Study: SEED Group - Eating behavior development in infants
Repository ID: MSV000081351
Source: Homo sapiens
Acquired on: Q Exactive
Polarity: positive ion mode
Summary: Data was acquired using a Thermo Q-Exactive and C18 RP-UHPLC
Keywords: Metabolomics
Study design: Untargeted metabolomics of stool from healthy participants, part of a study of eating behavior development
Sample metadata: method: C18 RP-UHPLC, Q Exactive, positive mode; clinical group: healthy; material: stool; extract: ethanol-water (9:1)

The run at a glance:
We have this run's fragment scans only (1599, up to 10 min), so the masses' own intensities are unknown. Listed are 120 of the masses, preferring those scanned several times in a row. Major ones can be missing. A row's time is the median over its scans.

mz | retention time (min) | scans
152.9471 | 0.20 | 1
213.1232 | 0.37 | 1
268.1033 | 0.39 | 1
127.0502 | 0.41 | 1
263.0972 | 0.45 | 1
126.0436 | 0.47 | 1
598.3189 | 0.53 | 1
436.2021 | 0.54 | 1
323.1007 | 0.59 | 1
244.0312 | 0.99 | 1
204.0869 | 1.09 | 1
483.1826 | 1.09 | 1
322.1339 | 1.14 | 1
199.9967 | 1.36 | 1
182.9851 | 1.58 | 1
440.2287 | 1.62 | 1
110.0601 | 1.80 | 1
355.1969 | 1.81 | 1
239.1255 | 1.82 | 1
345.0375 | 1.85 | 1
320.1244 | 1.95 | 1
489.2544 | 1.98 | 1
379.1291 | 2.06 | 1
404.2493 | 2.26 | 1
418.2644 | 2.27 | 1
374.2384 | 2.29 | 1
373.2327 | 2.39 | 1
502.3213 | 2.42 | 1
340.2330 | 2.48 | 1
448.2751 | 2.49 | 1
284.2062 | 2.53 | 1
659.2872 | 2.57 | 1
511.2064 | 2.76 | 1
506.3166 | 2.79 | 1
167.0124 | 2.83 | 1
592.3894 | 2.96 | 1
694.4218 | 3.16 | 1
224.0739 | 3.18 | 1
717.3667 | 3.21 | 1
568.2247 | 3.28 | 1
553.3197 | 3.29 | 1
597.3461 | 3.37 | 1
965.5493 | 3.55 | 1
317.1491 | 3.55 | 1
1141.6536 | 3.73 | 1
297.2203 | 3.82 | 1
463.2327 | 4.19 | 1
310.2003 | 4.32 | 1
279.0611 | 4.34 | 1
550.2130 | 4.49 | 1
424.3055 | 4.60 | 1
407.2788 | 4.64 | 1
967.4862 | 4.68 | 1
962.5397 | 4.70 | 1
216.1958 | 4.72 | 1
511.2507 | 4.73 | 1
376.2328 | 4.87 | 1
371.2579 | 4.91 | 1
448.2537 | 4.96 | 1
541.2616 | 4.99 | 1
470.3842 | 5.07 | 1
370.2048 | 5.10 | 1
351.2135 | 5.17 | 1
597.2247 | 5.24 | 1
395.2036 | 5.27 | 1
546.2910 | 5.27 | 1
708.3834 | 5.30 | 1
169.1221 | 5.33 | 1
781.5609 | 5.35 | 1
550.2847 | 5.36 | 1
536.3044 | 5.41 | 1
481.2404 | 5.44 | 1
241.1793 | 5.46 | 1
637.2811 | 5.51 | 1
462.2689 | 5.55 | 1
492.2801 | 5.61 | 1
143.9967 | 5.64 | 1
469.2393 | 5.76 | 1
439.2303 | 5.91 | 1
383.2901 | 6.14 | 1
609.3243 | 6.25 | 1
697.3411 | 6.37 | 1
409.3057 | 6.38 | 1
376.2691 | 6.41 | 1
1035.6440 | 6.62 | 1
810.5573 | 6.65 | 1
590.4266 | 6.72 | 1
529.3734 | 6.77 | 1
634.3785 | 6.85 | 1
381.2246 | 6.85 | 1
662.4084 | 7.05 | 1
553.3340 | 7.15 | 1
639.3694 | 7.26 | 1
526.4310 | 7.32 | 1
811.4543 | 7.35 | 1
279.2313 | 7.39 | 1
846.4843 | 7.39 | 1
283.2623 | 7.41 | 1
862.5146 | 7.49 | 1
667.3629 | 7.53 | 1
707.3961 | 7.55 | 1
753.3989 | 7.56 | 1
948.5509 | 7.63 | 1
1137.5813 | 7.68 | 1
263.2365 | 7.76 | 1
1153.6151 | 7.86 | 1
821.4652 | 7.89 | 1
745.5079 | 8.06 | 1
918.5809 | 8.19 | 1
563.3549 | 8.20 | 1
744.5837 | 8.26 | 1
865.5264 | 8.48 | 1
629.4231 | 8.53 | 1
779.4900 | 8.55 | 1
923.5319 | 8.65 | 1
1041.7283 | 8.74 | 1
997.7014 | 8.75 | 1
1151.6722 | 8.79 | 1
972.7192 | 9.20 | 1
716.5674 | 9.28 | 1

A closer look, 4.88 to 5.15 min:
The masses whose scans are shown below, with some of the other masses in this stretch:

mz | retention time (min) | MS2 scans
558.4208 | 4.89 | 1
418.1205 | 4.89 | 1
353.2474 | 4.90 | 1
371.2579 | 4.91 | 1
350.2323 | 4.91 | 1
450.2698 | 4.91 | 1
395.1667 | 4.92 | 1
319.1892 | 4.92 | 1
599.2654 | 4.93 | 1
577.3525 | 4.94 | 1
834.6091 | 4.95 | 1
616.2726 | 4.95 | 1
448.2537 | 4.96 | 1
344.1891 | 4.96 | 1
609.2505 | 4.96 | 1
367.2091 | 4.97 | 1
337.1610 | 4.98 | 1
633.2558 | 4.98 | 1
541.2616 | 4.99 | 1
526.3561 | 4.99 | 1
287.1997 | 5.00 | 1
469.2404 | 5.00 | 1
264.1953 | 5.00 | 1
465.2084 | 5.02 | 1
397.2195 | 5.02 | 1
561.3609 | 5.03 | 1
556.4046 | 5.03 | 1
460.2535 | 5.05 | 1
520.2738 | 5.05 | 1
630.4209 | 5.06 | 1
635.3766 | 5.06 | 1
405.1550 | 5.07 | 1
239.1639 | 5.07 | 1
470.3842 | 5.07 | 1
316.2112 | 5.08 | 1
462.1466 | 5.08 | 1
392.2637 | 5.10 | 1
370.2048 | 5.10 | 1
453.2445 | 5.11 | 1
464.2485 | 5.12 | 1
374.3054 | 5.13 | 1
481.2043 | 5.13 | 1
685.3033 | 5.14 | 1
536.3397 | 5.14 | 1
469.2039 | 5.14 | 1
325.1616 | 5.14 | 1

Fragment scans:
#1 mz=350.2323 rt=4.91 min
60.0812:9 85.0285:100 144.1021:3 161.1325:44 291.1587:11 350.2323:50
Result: Ion formula C20H32NO4+; adduct and structure open. (p = 1.00).
Fragment ions: m/z 60.0812 C3H10N+; m/z 85.0285 C4H5O2+; m/z 161.1325 C12H17+; m/z 291.1587 C17H23O4+ (loss of C3H9N); m/z 350.2323 C20H32NO4+ (precursor)

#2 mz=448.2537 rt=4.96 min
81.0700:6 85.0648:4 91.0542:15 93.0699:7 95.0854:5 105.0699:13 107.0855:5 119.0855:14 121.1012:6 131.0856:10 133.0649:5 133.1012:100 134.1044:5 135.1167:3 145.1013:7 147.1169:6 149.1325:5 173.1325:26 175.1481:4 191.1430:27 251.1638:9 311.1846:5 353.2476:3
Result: Ion C21H38NO9+, likely [M+NH4]+ of C21H34O9; structure open. (p = 0.96).
Fragment ions: m/z 81.0700 C6H9+; m/z 91.0542 C7H7+; m/z 93.0699 C7H9+; m/z 95.0854 C7H11+; m/z 105.0699 C8H9+; m/z 107.0855 C8H11+; m/z 119.0855 C9H11+; m/z 131.0856 C10H11+; m/z 133.0649 C9H9O+; m/z 145.1013 C11H13+; m/z 147.1169 C11H15+; m/z 149.1325 C11H17+; m/z 173.1325 C13H17+; m/z 191.1430 C13H19O+; m/z 251.1638 C15H23O3+; m/z 311.1846 C17H27O5+

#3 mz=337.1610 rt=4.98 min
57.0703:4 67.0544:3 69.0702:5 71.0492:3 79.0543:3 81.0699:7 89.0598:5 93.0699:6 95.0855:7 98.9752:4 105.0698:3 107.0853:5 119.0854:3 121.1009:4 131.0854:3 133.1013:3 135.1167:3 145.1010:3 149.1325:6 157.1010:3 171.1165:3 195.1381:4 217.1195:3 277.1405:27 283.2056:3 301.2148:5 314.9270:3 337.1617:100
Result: Ion C16H26NaO6+, likely [M+Na]+ of C16H26O6; structure open. (p = 0.95).
Fragment ions: m/z 57.0703 C4H9+; m/z 67.0544 C5H7+; m/z 69.0702 C5H9+; m/z 71.0492 C4H7O+; m/z 79.0543 C6H7+; m/z 81.0699 C6H9+; m/z 89.0598 C4H9O2+; m/z 93.0699 C7H9+; m/z 95.0855 C7H11+; m/z 105.0698 C8H9+; m/z 107.0853 C8H11+; m/z 119.0854 C9H11+; m/z 131.0854 C10H11+; m/z 135.1167 C10H15+; m/z 145.1010 C11H13+; m/z 149.1325 C11H17+; m/z 157.1010 C12H13+; m/z 171.1165 C13H15+; m/z 195.1381 C12H19O2+; m/z 217.1195 C12H18NaO2+; m/z 277.1405 C14H22NaO4+ (loss of C2H4O2); m/z 337.1617 C16H26NaO6+ (precursor)

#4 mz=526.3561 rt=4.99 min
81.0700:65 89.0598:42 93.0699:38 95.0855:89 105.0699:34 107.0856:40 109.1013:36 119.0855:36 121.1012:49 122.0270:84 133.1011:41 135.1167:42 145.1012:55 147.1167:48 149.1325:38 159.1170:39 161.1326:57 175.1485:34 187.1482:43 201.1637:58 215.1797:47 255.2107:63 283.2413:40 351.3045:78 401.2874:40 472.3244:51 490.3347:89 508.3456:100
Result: Ion C29H52NO5S+, likely [M+H]+ of C29H51NO5S; structure open. (p = 0.93). Likely class: Steroids and steroid derivatives.
Fragment ions: m/z 81.0700 C6H9+; m/z 93.0699 C7H9+; m/z 95.0855 C7H11+; m/z 105.0699 C8H9+; m/z 107.0856 C8H11+; m/z 109.1013 C8H13+; m/z 119.0855 C9H11+; m/z 122.0270 C3H8NO2S+; m/z 135.1167 C10H15+; m/z 145.1012 C11H13+; m/z 147.1167 C11H15+; m/z 149.1325 C11H17+; m/z 159.1170 C12H15+; m/z 161.1326 C12H17+; m/z 175.1485 C13H19+; m/z 187.1482 C14H19+; m/z 201.1637 C15H21+; m/z 215.1797 C16H23+; m/z 255.2107 C19H27+; m/z 283.2413 C21H31+; m/z 351.3045 C26H39+; m/z 401.2874 C26H41OS+; m/z 472.3244 C29H46NO2S+ (loss of 3 H2O); m/z 490.3347 C29H48NO3S+ (loss of 2 H2O); m/z 508.3456 C29H50NO4S+ (loss of H2O)

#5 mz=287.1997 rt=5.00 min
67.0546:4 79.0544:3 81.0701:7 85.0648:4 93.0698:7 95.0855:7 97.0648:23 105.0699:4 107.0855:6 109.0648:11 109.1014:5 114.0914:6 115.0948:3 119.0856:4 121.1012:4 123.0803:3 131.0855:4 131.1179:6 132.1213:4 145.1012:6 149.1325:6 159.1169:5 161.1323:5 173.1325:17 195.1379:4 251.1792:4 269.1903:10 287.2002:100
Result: Ion C19H27O2+, likely [M+H]+ of C19H26O2; structure open. (p = 0.92). Likely class: Steroids and steroid derivatives.
Fragment ions: m/z 67.0546 C5H7+; m/z 79.0544 C6H7+; m/z 81.0701 C6H9+; m/z 85.0648 C5H9O+; m/z 93.0698 C7H9+; m/z 95.0855 C7H11+; m/z 97.0648 C6H9O+; m/z 105.0699 C8H9+; m/z 107.0855 C8H11+; m/z 109.0648 C7H9O+; m/z 109.1014 C8H13+; m/z 119.0856 C9H11+; m/z 123.0803 C8H11O+; m/z 131.0855 C10H11+; m/z 145.1012 C11H13+; m/z 149.1325 C11H17+; m/z 159.1169 C12H15+; m/z 161.1323 C12H17+; m/z 173.1325 C13H17+; m/z 195.1379 C12H19O2+ (loss of C7H8); m/z 251.1792 C19H23+ (loss of 2 H2O); m/z 269.1903 C19H25O+ (loss of H2O); m/z 287.2002 C19H27O2+ (precursor)
Possible structures for C19H26O2 [M+H]+ (probability): CC12CCC3C(CCC4=CC(=O)CCC43C)C1=CCC2O: 45%; CC1CC2=CC(=O)CCC2C2CCC3(C)C(=O)CCC3C12: 5%; CC1CC2C(CCC3(C)C(=O)CCC23)C2CCC(=O)C=C12: 4%; none of these: 46%

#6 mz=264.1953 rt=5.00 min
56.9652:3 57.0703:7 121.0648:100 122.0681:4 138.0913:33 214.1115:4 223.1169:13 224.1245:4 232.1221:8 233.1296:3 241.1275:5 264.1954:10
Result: Level 2: C16H25NO2 | [M+H]+ | CCCCCCCC(=O)NCCc1ccc(O)cc1.
Fragment ions: m/z 57.0703 C4H9+ (*CCCC); m/z 121.0648 C8H9O+; m/z 138.0913 C8H12NO+; m/z 264.1954 C16H26NO2+ (precursor)

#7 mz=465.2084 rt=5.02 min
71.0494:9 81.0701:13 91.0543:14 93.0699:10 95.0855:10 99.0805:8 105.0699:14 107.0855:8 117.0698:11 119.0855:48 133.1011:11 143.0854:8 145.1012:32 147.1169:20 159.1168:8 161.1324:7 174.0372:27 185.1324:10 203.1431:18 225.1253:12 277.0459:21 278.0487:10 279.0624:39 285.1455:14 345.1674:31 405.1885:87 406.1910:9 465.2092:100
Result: Ion C22H34NaO9+, likely [M+Na]+ of C22H34O9; structure open. (p = 0.95).
Fragment ions: m/z 71.0494 C4H7O+; m/z 81.0701 C6H9+; m/z 91.0543 C7H7+; m/z 93.0699 C7H9+; m/z 95.0855 C7H11+; m/z 99.0805 C6H11O+; m/z 105.0699 C8H9+; m/z 107.0855 C8H11+; m/z 117.0698 C9H9+; m/z 119.0855 C9H11+; m/z 143.0854 C11H11+; m/z 145.1012 C11H13+; m/z 147.1169 C11H15+; m/z 159.1168 C12H15+; m/z 161.1324 C12H17+; m/z 185.1324 C14H17+; m/z 203.1431 C14H19O+; m/z 225.1253 C14H18NaO+; m/z 285.1455 C16H22NaO3+; m/z 345.1674 C18H26NaO5+; m/z 405.1885 C20H30NaO7+ (loss of C2H4O2); m/z 465.2092 C22H34NaO9+ (precursor)

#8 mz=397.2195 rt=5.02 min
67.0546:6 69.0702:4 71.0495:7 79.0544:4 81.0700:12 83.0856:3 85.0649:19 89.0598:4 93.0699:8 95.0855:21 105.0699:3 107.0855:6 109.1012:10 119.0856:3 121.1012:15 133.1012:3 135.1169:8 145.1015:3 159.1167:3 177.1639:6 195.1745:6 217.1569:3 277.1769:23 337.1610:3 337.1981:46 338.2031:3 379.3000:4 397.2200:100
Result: Ion C19H34NaO7+, likely [M+Na]+ of C19H34O7; structure open. (p = 0.94).
Fragment ions: m/z 67.0546 C5H7+; m/z 69.0702 C5H9+; m/z 71.0495 C4H7O+; m/z 79.0544 C6H7+; m/z 81.0700 C6H9+; m/z 83.0856 C6H11+; m/z 85.0649 C5H9O+; m/z 89.0598 C4H9O2+; m/z 93.0699 C7H9+; m/z 95.0855 C7H11+; m/z 105.0699 C8H9+; m/z 107.0855 C8H11+; m/z 109.1012 C8H13+; m/z 119.0856 C9H11+; m/z 135.1169 C10H15+; m/z 145.1015 C11H13+; m/z 159.1167 C12H15+; m/z 177.1639 C13H21+; m/z 195.1745 C13H23O+; m/z 217.1569 C13H22NaO+; m/z 277.1769 C15H26NaO3+; m/z 337.1610 C16H26NaO6+ (loss of C3H8O); m/z 337.1981 C17H30NaO5+ (loss of C2H4O2); m/z 397.2200 C19H34NaO7+ (precursor)

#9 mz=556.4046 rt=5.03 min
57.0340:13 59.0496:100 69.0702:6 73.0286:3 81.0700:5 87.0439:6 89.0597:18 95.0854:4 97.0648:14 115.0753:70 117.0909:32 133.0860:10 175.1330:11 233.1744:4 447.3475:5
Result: Ion C27H58NO10+, likely [M+NH4]+ of C27H54O10; structure open. (p = 0.92). Likely class: Organooxygen compounds.
Fragment ions: m/z 57.0340 C3H5O+; m/z 59.0496 C3H7O+; m/z 69.0702 C5H9+; m/z 81.0700 C6H9+; m/z 87.0439 C4H7O2+; m/z 89.0597 C4H9O2+; m/z 97.0648 C6H9O+; m/z 115.0753 C6H11O2+; m/z 117.0909 C6H13O2+; m/z 175.1330 C9H19O3+
Possible structures for C27H54O10 [M+NH4]+ (probability): CC(O)COC(C)COC(C)COC(C)COC(C)COC(C)COC(C)COC(C)COCC1CO1 (in silico): 11%; CC(CO)OCC(C)OCC(C)OCC(C)OCC(C)OCC(C)OCC(C)OCC(C)OCC1CO1 (in silico): 3%; none of these: 86%

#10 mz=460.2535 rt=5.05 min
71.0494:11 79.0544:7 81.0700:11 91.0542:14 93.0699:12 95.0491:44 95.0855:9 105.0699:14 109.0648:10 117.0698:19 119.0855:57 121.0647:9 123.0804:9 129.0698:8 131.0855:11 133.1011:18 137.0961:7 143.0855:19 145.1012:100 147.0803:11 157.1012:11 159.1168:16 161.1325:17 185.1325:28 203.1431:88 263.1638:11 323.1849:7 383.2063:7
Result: Appears at about the same time as scan 7, and the two masses fit one molecule, C22H34O9, as [M+Na]+ there and [M+NH4]+ here. So this ion is probably C22H38NO9+.
Fragment ions: m/z 71.0494 C4H7O+; m/z 79.0544 C6H7+; m/z 81.0700 C6H9+; m/z 91.0542 C7H7+; m/z 93.0699 C7H9+; m/z 95.0491 C6H7O+; m/z 95.0855 C7H11+; m/z 105.0699 C8H9+; m/z 109.0648 C7H9O+; m/z 117.0698 C9H9+; m/z 119.0855 C9H11+; m/z 121.0647 C8H9O+; m/z 123.0804 C8H11O+; m/z 129.0698 C10H9+; m/z 131.0855 C10H11+; m/z 137.0961 C9H13O+; m/z 143.0855 C11H11+; m/z 145.1012 C11H13+; m/z 147.0803 C10H11O+; m/z 157.1012 C12H13+; m/z 159.1168 C12H15+; m/z 161.1325 C12H17+; m/z 185.1325 C14H17+; m/z 203.1431 C14H19O+; m/z 263.1638 C16H23O3+; m/z 323.1849 C18H27O5+; m/z 383.2063 C20H31O7+ (loss of C2H7NO2)

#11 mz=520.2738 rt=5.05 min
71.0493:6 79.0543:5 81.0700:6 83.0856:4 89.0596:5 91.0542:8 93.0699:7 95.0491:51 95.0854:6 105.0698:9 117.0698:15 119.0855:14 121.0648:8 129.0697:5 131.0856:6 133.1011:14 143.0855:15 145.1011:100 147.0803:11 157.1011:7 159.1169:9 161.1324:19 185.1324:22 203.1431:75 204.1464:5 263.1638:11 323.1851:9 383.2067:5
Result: Ion C24H42NO11+, likely [M+NH4]+ of C24H38O11; structure open. (p = 0.93).
Fragment ions: m/z 71.0493 C4H7O+; m/z 79.0543 C6H7+; m/z 81.0700 C6H9+; m/z 83.0856 C6H11+; m/z 89.0596 C4H9O2+; m/z 91.0542 C7H7+; m/z 93.0699 C7H9+; m/z 95.0491 C6H7O+; m/z 95.0854 C7H11+; m/z 105.0698 C8H9+; m/z 117.0698 C9H9+; m/z 119.0855 C9H11+; m/z 121.0648 C8H9O+; m/z 129.0697 C10H9+; m/z 131.0856 C10H11+; m/z 143.0855 C11H11+; m/z 145.1011 C11H13+; m/z 147.0803 C10H11O+; m/z 157.1011 C12H13+; m/z 159.1169 C12H15+; m/z 161.1324 C12H17+; m/z 185.1324 C14H17+; m/z 203.1431 C14H19O+; m/z 263.1638 C16H23O3+; m/z 323.1851 C18H27O5+; m/z 383.2067 C20H31O7+

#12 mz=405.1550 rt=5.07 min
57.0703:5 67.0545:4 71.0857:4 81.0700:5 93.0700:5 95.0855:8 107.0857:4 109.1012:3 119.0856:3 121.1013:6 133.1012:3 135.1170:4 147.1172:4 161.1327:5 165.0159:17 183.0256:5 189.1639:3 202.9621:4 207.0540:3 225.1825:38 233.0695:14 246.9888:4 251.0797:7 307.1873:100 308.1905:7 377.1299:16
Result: Ion C16H30NaO8S+, likely [M+Na]+ of C16H30O8S; structure open. (p = 0.95). Likely class: Fatty Acyls.
Fragment ions: m/z 57.0703 C4H9+; m/z 71.0857 C5H11+; m/z 81.0700 C6H9+; m/z 93.0700 C7H9+; m/z 95.0855 C7H11+; m/z 161.1327 C12H17+; m/z 225.1825 C12H26NaO2+; m/z 246.9888 C6H8NaO7S+; m/z 307.1873 C16H28NaO4+ (loss of H2O4S)
Possible structures for C16H30O8S [M+Na]+ (probability): 4-(2-decoxyethoxy)-4-oxo-3-sulfobutanoic acid, CCCCCCCCCCOCCOC(=O)C(CC(=O)O)S(=O)(=O)O: 16%; CCCCCCCCCCOCCOC(=O)CC(C(=O)O)S(=O)(=O)O (in silico): 7%; none of these: 77%

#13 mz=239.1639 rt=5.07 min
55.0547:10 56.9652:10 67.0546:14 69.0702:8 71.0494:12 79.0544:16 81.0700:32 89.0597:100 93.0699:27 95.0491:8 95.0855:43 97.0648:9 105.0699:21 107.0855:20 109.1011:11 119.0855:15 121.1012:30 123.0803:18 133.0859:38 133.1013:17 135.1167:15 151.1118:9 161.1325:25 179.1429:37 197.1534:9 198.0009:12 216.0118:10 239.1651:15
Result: Ion C14H23O3+, likely [M+H]+ of C14H22O3; structure open. (p = 0.94).
Fragment ions: m/z 55.0547 C4H7+; m/z 67.0546 C5H7+; m/z 69.0702 C5H9+; m/z 71.0494 C4H7O+; m/z 79.0544 C6H7+; m/z 81.0700 C6H9+; m/z 93.0699 C7H9+; m/z 95.0491 C6H7O+; m/z 95.0855 C7H11+; m/z 97.0648 C6H9O+; m/z 105.0699 C8H9+; m/z 107.0855 C8H11+; m/z 109.1011 C8H13+; m/z 119.0855 C9H11+; m/z 123.0803 C8H11O+; m/z 135.1167 C10H15+; m/z 151.1118 C10H15O+ (loss of C4H8O2); m/z 161.1325 C12H17+ (loss of C2H6O3); m/z 179.1429 C12H19O+ (loss of C2H4O2); m/z 197.1534 C12H21O2+ (loss of C2H2O); m/z 239.1651 C14H23O3+ (precursor)

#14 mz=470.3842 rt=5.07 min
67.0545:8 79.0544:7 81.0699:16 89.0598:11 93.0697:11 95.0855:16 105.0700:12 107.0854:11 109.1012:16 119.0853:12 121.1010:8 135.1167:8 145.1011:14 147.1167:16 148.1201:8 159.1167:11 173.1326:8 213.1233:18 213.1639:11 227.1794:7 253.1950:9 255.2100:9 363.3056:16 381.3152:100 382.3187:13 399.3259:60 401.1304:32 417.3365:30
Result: Ion C27H52NO5+, likely [M+NH4]+ of C27H48O5; structure open. (p = 0.96). Likely class: Steroids and steroid derivatives.
Fragment ions: m/z 67.0545 C5H7+; m/z 79.0544 C6H7+; m/z 81.0699 C6H9+; m/z 93.0697 C7H9+; m/z 95.0855 C7H11+; m/z 105.0700 C8H9+; m/z 107.0854 C8H11+; m/z 109.1012 C8H13+; m/z 119.0853 C9H11+; m/z 135.1167 C10H15+; m/z 145.1011 C11H13+; m/z 147.1167 C11H15+; m/z 159.1167 C12H15+; m/z 173.1326 C13H17+; m/z 213.1639 C16H21+; m/z 227.1794 C17H23+; m/z 253.1950 C19H25+; m/z 255.2100 C19H27+; m/z 381.3152 C27H41O+; m/z 399.3259 C27H43O2+; m/z 417.3365 C27H45O3+ (loss of 2 H2O + NH3)
Possible structures for C27H48O5 [M+NH4]+ (probability): 5beta-Bufol, CC(CCCC(C)(O)CO)C1CCC2C3C(O)CC4CC(O)CCC4(C)C3CC(O)C12C: 14%; 5b-Cholestane-3a,7a,12a,24,25-pentol, CC(CCC(O)C(C)(C)O)C1CCC2C3C(O)CC4CC(O)CCC4(C)C3CC(O)C12C: 8%; 5b-Cholestane-3a,7a,12a,23R,25-pentol, CC(CC(O)CC(C)(C)O)C1CCC2C3C(O)CC4CC(O)CCC4(C)C3CC(O)C12C: 5%; 5beta-cholestane-3alpha,7alpha,12alpha,24,26-pentol, CC(CO)C(O)CCC(C)C1CCC2C3C(O)CC4CC(O)CCC4(C)C3CC(O)C12C: 4%; none of these: 69%

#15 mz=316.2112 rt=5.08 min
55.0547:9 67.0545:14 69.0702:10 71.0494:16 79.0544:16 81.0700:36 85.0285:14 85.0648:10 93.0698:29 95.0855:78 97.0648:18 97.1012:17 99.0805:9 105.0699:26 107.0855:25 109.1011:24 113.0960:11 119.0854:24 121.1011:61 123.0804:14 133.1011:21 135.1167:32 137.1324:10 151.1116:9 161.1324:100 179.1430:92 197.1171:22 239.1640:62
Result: Ion C16H30NO5+, likely [M+NH4]+ of C16H26O5; structure open. (p = 0.99).
Fragment ions: m/z 55.0547 C4H7+; m/z 67.0545 C5H7+; m/z 69.0702 C5H9+; m/z 71.0494 C4H7O+; m/z 79.0544 C6H7+; m/z 81.0700 C6H9+; m/z 85.0285 C4H5O2+; m/z 85.0648 C5H9O+; m/z 93.0698 C7H9+; m/z 95.0855 C7H11+; m/z 97.0648 C6H9O+; m/z 97.1012 C7H13+; m/z 99.0805 C6H11O+; m/z 105.0699 C8H9+; m/z 107.0855 C8H11+; m/z 109.1011 C8H13+; m/z 113.0960 C7H13O+; m/z 119.0854 C9H11+; m/z 123.0804 C8H11O+; m/z 135.1167 C10H15+; m/z 137.1324 C10H17+; m/z 151.1116 C10H15O+; m/z 161.1324 C12H17+; m/z 179.1430 C12H19O+; m/z 197.1171 C11H17O3+; m/z 239.1640 C14H23O3+ (loss of C2H7NO2)

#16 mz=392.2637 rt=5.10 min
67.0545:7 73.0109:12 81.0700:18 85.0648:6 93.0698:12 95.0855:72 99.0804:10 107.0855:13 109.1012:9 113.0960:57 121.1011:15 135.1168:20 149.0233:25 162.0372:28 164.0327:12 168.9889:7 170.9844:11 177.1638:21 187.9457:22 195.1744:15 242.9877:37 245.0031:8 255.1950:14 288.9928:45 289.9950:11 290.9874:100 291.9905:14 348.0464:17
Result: Elutes with scan 8, and the two masses fit one molecule, C19H34O7, as [M+Na]+ there and [M+NH4]+ here. That would make the ion C19H38NO7+.

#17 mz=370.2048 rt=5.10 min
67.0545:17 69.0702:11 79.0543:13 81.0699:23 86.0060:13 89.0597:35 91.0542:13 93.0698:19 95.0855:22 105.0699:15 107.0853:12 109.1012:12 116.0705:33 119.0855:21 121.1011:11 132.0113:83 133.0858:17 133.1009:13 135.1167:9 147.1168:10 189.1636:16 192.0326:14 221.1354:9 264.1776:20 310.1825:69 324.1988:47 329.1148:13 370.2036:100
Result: Ion C19H32NO4S+, likely [M+H]+ of C19H31NO4S; structure open. (p = 0.87). Likely class: Carboxylic acids and derivatives.
Fragment ions: m/z 67.0545 C5H7+; m/z 69.0702 C5H9+; m/z 79.0543 C6H7+; m/z 81.0699 C6H9+; m/z 86.0060 C3H4NS+; m/z 91.0542 C7H7+; m/z 93.0698 C7H9+; m/z 95.0855 C7H11+; m/z 105.0699 C8H9+; m/z 107.0853 C8H11+; m/z 109.1012 C8H13+; m/z 116.0705 C5H10NO2+; m/z 119.0855 C9H11+; m/z 132.0113 C4H6NO2S+; m/z 135.1167 C10H15+; m/z 147.1168 C11H15+; m/z 189.1636 C14H21+; m/z 192.0326 C6H10NO4S+; m/z 264.1776 C16H26NS+; m/z 310.1825 C17H28NO2S+ (loss of C2H4O2); m/z 324.1988 C18H30NO2S+ (loss of CH2O2); m/z 370.2036 C19H32NO4S+ (precursor)

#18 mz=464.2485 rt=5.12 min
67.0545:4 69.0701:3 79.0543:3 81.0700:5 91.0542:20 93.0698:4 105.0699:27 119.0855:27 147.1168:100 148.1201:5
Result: Ion C21H38NO10+, likely [M+NH4]+ of C21H34O10; structure open. (p = 0.95).
Fragment ions: m/z 67.0545 C5H7+; m/z 81.0700 C6H9+; m/z 91.0542 C7H7+; m/z 93.0698 C7H9+; m/z 105.0699 C8H9+; m/z 119.0855 C9H11+; m/z 147.1168 C11H15+

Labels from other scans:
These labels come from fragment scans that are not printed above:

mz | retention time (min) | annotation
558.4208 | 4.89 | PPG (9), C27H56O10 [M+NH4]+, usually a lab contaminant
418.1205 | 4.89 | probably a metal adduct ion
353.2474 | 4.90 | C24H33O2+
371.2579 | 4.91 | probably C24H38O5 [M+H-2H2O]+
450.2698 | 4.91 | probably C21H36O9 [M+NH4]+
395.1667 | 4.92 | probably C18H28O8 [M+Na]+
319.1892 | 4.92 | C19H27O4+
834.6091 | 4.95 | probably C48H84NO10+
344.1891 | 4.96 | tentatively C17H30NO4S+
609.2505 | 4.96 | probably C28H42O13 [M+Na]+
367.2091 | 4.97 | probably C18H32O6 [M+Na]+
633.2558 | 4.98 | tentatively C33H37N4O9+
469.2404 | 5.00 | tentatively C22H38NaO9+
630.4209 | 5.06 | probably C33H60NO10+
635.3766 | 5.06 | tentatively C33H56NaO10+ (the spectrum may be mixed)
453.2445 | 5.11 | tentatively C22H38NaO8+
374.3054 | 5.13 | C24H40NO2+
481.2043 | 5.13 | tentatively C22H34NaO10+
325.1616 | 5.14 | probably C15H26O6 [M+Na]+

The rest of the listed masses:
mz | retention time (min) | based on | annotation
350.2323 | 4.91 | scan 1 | C20H32NO4+
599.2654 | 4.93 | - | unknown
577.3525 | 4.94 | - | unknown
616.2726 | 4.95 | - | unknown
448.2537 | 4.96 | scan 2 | probably C21H34O9 [M+NH4]+
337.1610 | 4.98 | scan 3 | probably C16H26O6 [M+Na]+
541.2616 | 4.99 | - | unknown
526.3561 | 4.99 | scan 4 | probably C29H51NO5S [M+H]+
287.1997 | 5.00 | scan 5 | probably C19H26O2 [M+H]+
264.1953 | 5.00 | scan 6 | putatively CCCCCCCC(=O)NCCc1ccc(O)cc1, C16H25NO2 [M+H]+
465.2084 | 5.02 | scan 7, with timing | probably [M+Na]+ of the molecule that gives 460.2535 (C22H34O9)
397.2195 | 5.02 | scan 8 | probably C19H34O7 [M+Na]+
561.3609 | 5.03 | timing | probably [M+Na]+ of the molecule that gives 556.4046 (C27H54O10)
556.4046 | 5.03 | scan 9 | probably C27H54O10 [M+NH4]+
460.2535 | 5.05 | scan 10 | probably C22H34O9 [M+NH4]+
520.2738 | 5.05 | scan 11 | probably C24H38O11 [M+NH4]+
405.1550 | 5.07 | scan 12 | probably C16H30O8S [M+Na]+
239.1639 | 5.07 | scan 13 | probably C14H22O3 [M+H]+
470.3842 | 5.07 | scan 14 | probably C27H48O5 [M+NH4]+
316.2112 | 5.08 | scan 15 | probably C16H26O5 [M+NH4]+
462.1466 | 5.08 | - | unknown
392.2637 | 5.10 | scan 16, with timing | probably [M+NH4]+ of the molecule that gives 397.2195 (C19H34O7)
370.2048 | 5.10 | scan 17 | probably C19H31NO4S [M+H]+
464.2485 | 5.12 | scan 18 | probably C21H34O10 [M+NH4]+
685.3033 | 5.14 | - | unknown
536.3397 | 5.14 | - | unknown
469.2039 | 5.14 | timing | probably [M+Na]+ of the molecule that gives 464.2485 (C21H34O10)

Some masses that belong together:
- At 5.02 min, 2 masses probably come from one molecule, C19H34O7: 397.2195 [M+Na]+ and 392.2637 [M+NH4]+.
- At 5.03 min, 2 masses probably come from one molecule, C27H54O10: 556.4046 [M+NH4]+ and 561.3609 [M+Na]+.
- At 5.05 min, 2 masses probably come from one molecule, C22H34O9: 460.2535 [M+NH4]+ and 465.2084 [M+Na]+.
- At 5.12 min, 2 masses probably come from one molecule, C21H34O10: 464.2485 [M+NH4]+ and 469.2039 [M+Na]+.